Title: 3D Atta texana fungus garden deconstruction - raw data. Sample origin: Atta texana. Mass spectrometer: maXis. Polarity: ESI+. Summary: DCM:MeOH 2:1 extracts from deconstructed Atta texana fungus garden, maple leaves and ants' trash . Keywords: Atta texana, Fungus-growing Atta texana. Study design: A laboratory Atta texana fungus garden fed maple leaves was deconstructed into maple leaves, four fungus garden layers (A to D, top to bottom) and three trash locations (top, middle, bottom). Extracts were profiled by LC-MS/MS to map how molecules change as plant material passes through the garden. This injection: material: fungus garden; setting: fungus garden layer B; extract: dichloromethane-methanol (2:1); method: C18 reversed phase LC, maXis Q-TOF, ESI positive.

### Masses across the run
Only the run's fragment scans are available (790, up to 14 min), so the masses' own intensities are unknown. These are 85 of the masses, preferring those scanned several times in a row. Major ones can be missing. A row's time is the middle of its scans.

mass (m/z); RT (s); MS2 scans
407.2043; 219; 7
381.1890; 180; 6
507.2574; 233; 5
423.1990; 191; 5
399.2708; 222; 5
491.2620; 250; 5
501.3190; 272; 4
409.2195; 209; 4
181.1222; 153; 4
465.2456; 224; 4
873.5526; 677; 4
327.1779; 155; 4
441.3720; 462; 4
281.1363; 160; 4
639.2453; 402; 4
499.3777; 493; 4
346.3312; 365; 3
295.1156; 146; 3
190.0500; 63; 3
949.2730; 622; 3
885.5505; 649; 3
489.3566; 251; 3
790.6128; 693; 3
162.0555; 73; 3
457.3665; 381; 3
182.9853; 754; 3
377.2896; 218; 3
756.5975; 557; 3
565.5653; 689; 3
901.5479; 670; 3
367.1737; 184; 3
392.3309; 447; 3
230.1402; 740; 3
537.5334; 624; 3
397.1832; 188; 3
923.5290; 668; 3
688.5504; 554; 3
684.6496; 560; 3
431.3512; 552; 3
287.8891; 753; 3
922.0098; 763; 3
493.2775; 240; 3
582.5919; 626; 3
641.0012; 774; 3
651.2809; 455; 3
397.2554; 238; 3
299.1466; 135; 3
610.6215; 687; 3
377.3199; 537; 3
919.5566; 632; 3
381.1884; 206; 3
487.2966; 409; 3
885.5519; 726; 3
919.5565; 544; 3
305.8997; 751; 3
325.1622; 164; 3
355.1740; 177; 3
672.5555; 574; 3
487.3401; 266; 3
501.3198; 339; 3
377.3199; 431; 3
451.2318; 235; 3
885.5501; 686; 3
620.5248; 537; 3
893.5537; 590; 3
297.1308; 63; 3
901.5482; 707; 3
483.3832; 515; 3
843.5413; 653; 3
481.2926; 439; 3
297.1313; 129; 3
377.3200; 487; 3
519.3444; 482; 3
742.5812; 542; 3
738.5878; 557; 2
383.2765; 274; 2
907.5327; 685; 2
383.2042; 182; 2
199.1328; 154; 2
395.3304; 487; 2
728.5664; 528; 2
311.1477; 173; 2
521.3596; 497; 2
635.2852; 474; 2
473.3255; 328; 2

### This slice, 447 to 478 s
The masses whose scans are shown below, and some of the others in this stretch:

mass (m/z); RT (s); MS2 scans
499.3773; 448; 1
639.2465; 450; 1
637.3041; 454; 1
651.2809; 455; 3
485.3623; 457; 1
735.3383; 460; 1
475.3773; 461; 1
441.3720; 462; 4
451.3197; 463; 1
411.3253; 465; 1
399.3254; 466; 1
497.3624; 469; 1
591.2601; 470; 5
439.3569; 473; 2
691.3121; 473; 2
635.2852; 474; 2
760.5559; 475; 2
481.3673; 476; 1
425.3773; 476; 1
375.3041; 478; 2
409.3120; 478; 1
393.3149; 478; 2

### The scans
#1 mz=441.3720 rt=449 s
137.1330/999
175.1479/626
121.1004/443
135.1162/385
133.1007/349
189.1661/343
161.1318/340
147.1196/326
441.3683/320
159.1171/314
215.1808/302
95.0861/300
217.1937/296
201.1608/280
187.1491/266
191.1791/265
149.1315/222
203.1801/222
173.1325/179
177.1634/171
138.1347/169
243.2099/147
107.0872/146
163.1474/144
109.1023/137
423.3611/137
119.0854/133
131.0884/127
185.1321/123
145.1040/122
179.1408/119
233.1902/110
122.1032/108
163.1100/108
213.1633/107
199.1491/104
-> Ion C30H49O2+, likely [M+H]+ of C30H48O2; structure open. Estimated probability 0.87.
Fragment ions:
- 95.0861 C7H11+
- 119.0854 C9H11+
- 121.1004 C9H13+
- 133.1007 C10H13+
- 135.1162 C10H15+
- 137.1330 C10H17+
- 149.1315 C11H17+
- 159.1171 C12H15+
- 161.1318 C12H17+
- 163.1474 C12H19+
- 173.1325 C13H17+
- 175.1479 C13H19+
- 177.1634 C13H21+
- 185.1321 C14H17+
- 191.1791 C14H23+
- 203.1801 C15H23+
- 213.1633 C16H21+
- 233.1902 C16H25O+
- 243.2099 C18H27+
- 423.3611 C30H47O+ (loss of H2O)
- 441.3683 precursor
Structure candidates for C30H48O2 [M+H]+, most likely first:
- Soyaspongenol C, CC1(C)C=CC2(C)CCC3(C)C(=CCC4C5(C)CCC(O)C(C)(CO)C5CCC43C)C2C1, p=0.24
- Betulinaldehyde, C=C(C)C1CCC2(C=O)CCC3(C)C(CCC4C5(C)CCC(O)C(C)(C)C5CCC43C)C12, p=0.08
- 22-Hydoxy-2-hopen-1-one, CC(C)(O)C1CCC2(C)C1CCC1(C)C2CCC2C3(C)C(=O)C=CC(C)(C)C3CCC21C, p=0.08
- not listed, p=0.60

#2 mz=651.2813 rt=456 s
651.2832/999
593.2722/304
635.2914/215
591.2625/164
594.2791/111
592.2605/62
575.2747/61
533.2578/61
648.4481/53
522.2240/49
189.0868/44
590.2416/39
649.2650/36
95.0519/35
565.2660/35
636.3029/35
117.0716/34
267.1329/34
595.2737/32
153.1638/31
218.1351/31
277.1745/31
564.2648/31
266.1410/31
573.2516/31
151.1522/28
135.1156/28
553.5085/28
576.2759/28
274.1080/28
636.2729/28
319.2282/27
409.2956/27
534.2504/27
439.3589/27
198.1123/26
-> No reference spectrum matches. No confident formula. Neutral losses: C2H4O2 to 591.2625. By mass alone: 153.1638 C11H21+.

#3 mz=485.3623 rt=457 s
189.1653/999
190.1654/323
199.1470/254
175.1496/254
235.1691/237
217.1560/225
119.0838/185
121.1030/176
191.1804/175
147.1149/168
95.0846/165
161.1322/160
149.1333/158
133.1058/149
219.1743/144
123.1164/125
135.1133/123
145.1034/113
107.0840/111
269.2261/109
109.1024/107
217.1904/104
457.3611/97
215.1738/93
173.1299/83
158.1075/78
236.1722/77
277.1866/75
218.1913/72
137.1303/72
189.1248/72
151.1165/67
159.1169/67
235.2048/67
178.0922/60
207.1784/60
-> Composition C31H49O4+; not identified further.

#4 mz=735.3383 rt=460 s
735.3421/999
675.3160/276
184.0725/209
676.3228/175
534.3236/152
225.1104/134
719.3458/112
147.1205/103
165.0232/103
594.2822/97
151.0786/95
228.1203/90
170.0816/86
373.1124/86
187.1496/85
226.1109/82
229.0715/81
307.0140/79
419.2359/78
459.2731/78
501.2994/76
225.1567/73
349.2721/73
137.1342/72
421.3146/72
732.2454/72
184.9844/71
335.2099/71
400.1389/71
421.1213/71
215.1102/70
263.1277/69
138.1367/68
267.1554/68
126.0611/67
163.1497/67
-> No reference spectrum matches. No confident formula. Neutral losses: C2H4O2 to 675.3160. By mass alone: 170.0816 C8H12NO3+.

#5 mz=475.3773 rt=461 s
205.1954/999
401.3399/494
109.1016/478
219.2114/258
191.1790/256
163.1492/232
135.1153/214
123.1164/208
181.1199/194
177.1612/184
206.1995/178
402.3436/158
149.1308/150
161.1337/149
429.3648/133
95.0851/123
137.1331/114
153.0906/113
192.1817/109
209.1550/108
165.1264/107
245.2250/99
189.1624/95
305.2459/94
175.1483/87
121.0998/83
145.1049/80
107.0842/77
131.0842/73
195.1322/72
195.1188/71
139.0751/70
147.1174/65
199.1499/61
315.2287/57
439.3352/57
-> Composition C30H51O4+; not identified further. This scan alone may not settle the call. Estimated probability 0.90.
Fragment ions:
- 95.0851 C7H11+
- 109.1016 C8H13+
- 123.1164 C9H15+
- 137.1331 C10H17+
- 139.0751 C8H11O2+
- 147.1174 C11H15+
- 153.0906 C9H13O2+
- 165.1264 C11H17O+
- 175.1483 C13H19+
- 191.1790 C14H23+
- 205.1954 C15H25+
- 219.2114 C16H27+
- 245.2250 C18H29+
- 305.2459 C20H33O2+
- 401.3399 C27H45O2+ (loss of C3H6O2)

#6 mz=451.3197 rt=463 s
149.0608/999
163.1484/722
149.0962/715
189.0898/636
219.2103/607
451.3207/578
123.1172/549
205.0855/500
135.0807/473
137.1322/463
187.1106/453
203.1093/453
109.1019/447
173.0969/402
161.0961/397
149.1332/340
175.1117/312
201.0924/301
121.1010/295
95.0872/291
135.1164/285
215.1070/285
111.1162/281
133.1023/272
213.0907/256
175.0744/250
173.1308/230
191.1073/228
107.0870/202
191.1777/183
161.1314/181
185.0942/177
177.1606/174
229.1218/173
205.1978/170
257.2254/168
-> Tentative composition C30H43O3+. Estimated probability 0.74.
Fragment ions:
- 109.1019 C8H13+
- 111.1162 C8H15+
- 121.1010 C9H13+
- 123.1172 C9H15+
- 135.0807 C9H11O+
- 135.1164 C10H15+
- 137.1322 C10H17+
- 149.0962 C10H13O+
- 149.1332 C11H17+
- 161.0961 C11H13O+
- 161.1314 C12H17+
- 163.1484 C12H19+
- 173.0969 C12H13O+
- 175.0744 C11H11O2+
- 175.1117 C12H15O+
- 187.1106 C13H15O+
- 191.1073 C12H15O2+
- 205.0855 C12H13O3+
- 213.0907 C14H13O2+
- 215.1070 C14H15O2+
- 219.2103 C16H27+
- 229.1218 C15H17O2+
- 257.2254 C19H29+
- 451.3207 precursor

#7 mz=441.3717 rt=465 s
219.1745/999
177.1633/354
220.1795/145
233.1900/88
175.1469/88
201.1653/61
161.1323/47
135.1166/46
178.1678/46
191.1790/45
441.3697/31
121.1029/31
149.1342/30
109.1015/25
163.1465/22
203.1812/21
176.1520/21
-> Ion C30H49O2+, likely [M+H]+ of C30H48O2; structure open. Estimated probability 0.99.
Fragment ions:
- 135.1166 C10H15+
- 161.1323 C12H17+
- 177.1633 C13H21+
- 191.1790 C14H23+
- 219.1745 C15H23O+
- 233.1900 C16H25O+
- 441.3697 precursor

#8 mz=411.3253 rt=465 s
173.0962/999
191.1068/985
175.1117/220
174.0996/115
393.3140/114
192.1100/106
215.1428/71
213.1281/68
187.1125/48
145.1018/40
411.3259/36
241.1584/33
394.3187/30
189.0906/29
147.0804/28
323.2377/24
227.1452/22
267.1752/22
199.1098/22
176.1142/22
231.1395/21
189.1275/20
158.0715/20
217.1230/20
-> Composition C28H43O2+; not identified further. Estimated probability 1.00.
Fragment ions:
- 145.1018 C11H13+
- 173.0962 C12H13O+
- 175.1117 C12H15O+
- 187.1125 C13H15O+
- 191.1068 C12H15O2+
- 213.1281 C15H17O+
- 215.1428 C15H19O+
- 393.3140 C28H41O+ (loss of H2O)
- 411.3259 precursor

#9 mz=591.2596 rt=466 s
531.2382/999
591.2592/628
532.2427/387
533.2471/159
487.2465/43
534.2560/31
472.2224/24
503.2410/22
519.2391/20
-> Tentative composition C35H35N4O5+. This scan alone may not settle the call. Estimated probability 0.71.
Fragment ions:
- 531.2382 C33H31N4O3+ (loss of C2H4O2)
- 591.2592 precursor

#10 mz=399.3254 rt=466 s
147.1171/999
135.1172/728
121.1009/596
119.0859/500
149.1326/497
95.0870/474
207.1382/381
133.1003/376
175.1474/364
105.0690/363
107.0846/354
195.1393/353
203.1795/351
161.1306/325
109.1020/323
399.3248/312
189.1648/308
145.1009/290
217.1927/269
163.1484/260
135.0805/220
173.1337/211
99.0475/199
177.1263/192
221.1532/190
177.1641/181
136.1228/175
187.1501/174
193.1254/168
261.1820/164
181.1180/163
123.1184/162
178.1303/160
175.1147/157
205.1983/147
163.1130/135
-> Tentative composition C27H43O2+. Estimated probability 0.82.
Fragment ions:
- 105.0690 C8H9+
- 107.0846 C8H11+
- 109.1020 C8H13+
- 119.0859 C9H11+
- 121.1009 C9H13+
- 133.1003 C10H13+
- 135.0805 C9H11O+
- 135.1172 C10H15+
- 145.1009 C11H13+
- 147.1171 C11H15+
- 149.1326 C11H17+
- 163.1484 C12H19+
- 175.1474 C13H19+
- 177.1263 C12H17O+
- 177.1641 C13H21+
- 203.1795 C15H23+
- 207.1382 C13H19O2+
- 221.1532 C14H21O2+
- 399.3248 precursor

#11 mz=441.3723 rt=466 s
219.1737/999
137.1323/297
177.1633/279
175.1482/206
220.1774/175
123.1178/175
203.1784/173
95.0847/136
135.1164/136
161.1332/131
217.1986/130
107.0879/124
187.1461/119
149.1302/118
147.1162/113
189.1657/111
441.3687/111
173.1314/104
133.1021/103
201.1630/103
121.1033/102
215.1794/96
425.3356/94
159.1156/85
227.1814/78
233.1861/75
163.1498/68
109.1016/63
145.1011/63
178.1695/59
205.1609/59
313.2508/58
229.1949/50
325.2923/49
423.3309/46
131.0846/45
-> Ion C30H49O2+, likely [M+H]+ of C30H48O2; structure open. This scan alone may not settle the call. Estimated probability 0.79.
Fragment ions:
- 95.0847 C7H11+
- 109.1016 C8H13+
- 131.0846 C10H11+
- 135.1164 C10H15+
- 137.1323 C10H17+
- 145.1011 C11H13+
- 147.1162 C11H15+
- 161.1332 C12H17+
- 173.1314 C13H17+
- 175.1482 C13H19+
- 177.1633 C13H21+
- 201.1630 C15H21+
- 203.1784 C15H23+
- 215.1794 C16H23+
- 219.1737 C15H23O+
- 229.1949 C17H25+
- 313.2508 C22H33O+
- 441.3687 precursor
Structure candidates for C30H48O2 [M+H]+, most likely first:
- Soyaspongenol C, CC1(C)C=CC2(C)CCC3(C)C(=CCC4C5(C)CCC(O)C(C)(CO)C5CCC43C)C2C1, p=0.16
- CC1(C)CCC2(C)CCC3(C)C(=CC=C4C5(C)CC(O)C(O)C(C)(C)C5CCC43C)C2C1, p=0.04
- not listed, p=0.80

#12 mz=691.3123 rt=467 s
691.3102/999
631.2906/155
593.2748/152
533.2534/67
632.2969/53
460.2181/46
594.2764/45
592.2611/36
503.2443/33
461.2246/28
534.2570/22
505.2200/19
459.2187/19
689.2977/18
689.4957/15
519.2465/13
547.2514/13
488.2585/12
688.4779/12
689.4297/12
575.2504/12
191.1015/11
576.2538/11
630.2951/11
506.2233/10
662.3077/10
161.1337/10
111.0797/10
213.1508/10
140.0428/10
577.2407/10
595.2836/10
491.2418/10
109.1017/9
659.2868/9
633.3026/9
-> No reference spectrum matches. No confident formula. Neutral losses: C2H4O2 to 631.2906. By mass alone: 109.1017 C8H13+.

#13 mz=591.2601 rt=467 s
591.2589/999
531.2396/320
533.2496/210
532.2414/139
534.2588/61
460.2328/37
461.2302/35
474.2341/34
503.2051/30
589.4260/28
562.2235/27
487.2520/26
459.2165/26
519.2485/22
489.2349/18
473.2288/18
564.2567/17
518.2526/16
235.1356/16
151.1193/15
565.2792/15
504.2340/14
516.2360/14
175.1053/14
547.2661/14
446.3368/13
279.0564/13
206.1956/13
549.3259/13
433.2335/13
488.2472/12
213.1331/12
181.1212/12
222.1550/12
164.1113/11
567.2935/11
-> Tentative composition C35H35N4O5+. This scan alone may not settle the call.

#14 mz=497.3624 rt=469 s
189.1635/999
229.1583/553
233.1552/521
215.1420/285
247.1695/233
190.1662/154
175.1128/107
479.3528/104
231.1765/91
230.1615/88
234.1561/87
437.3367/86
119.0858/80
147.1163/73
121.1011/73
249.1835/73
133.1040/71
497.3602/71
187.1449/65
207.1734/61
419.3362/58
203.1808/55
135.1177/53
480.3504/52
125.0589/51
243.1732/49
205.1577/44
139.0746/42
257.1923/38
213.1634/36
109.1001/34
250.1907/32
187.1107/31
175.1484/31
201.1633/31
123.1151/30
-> Composition C32H49O4+; not identified further. Estimated probability 1.00.
Fragment ions:
- 119.0858 C9H11+
- 121.1011 C9H13+
- 125.0589 C7H9O2+
- 139.0746 C8H11O2+
- 147.1163 C11H15+
- 189.1635 C14H21+
- 205.1577 C14H21O+
- 207.1734 C14H23O+
- 215.1420 C15H19O+
- 229.1583 C16H21O+
- 243.1732 C17H23O+
- 247.1695 C16H23O2+
- 249.1835 C16H25O2+
- 479.3528 C32H47O3+ (loss of H2O)
- 497.3602 precursor

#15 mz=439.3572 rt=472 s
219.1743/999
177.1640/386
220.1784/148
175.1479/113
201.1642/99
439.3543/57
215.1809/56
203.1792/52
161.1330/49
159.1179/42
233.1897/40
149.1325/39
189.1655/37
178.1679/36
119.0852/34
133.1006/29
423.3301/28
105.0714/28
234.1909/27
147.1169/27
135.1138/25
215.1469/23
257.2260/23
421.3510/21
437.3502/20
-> Ion C30H47O2+, likely [M+H]+ of C30H46O2; structure open. Estimated probability 0.75. Likely class: Prenol lipids.
Fragment ions:
- 161.1330 C12H17+
- 175.1479 C13H19+
- 177.1640 C13H21+
- 201.1642 C15H21+
- 203.1792 C15H23+
- 219.1743 C15H23O+

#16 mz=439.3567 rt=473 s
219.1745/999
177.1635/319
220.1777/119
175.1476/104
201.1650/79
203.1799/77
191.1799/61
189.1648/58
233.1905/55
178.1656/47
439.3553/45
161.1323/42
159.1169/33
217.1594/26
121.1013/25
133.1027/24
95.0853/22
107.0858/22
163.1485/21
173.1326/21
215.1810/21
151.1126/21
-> Ion C30H47O2+, likely [M+H]+ of C30H46O2; structure open. Estimated probability 0.75.
Fragment ions:
- 161.1323 C12H17+
- 175.1476 C13H19+
- 177.1635 C13H21+
- 191.1799 C14H23+
- 203.1799 C15H23+
- 219.1745 C15H23O+
- 233.1905 C16H25O+
- 439.3553 precursor

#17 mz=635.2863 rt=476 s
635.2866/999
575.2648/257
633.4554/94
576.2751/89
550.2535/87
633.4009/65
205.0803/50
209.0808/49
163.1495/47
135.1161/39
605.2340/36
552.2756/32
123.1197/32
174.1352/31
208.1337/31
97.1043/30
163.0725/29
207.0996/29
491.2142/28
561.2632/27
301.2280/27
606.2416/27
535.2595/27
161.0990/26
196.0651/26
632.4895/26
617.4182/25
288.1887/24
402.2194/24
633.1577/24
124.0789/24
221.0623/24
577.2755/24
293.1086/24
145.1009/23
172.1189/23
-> Tentative composition C37H39N4O6+.

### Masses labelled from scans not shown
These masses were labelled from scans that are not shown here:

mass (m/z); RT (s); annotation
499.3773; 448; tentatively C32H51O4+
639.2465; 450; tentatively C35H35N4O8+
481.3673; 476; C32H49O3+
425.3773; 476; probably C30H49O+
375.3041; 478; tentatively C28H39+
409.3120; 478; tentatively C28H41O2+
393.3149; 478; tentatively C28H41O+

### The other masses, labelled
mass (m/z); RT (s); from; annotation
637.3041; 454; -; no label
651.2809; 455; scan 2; no label
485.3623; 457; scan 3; probably C31H49O4+
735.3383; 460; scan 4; no label
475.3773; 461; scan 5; probably C30H51O4+
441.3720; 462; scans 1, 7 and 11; probably C30H48O2 [M+H]+
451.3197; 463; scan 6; tentatively C30H43O3+
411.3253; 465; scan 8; C28H43O2+
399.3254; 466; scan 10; tentatively C27H43O2+
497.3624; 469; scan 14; C32H49O4+
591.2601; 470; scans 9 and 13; tentatively C35H35N4O5+
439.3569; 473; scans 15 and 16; probably C30H46O2 [M+H]+
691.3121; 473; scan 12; no label
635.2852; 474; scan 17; tentatively C37H39N4O6+
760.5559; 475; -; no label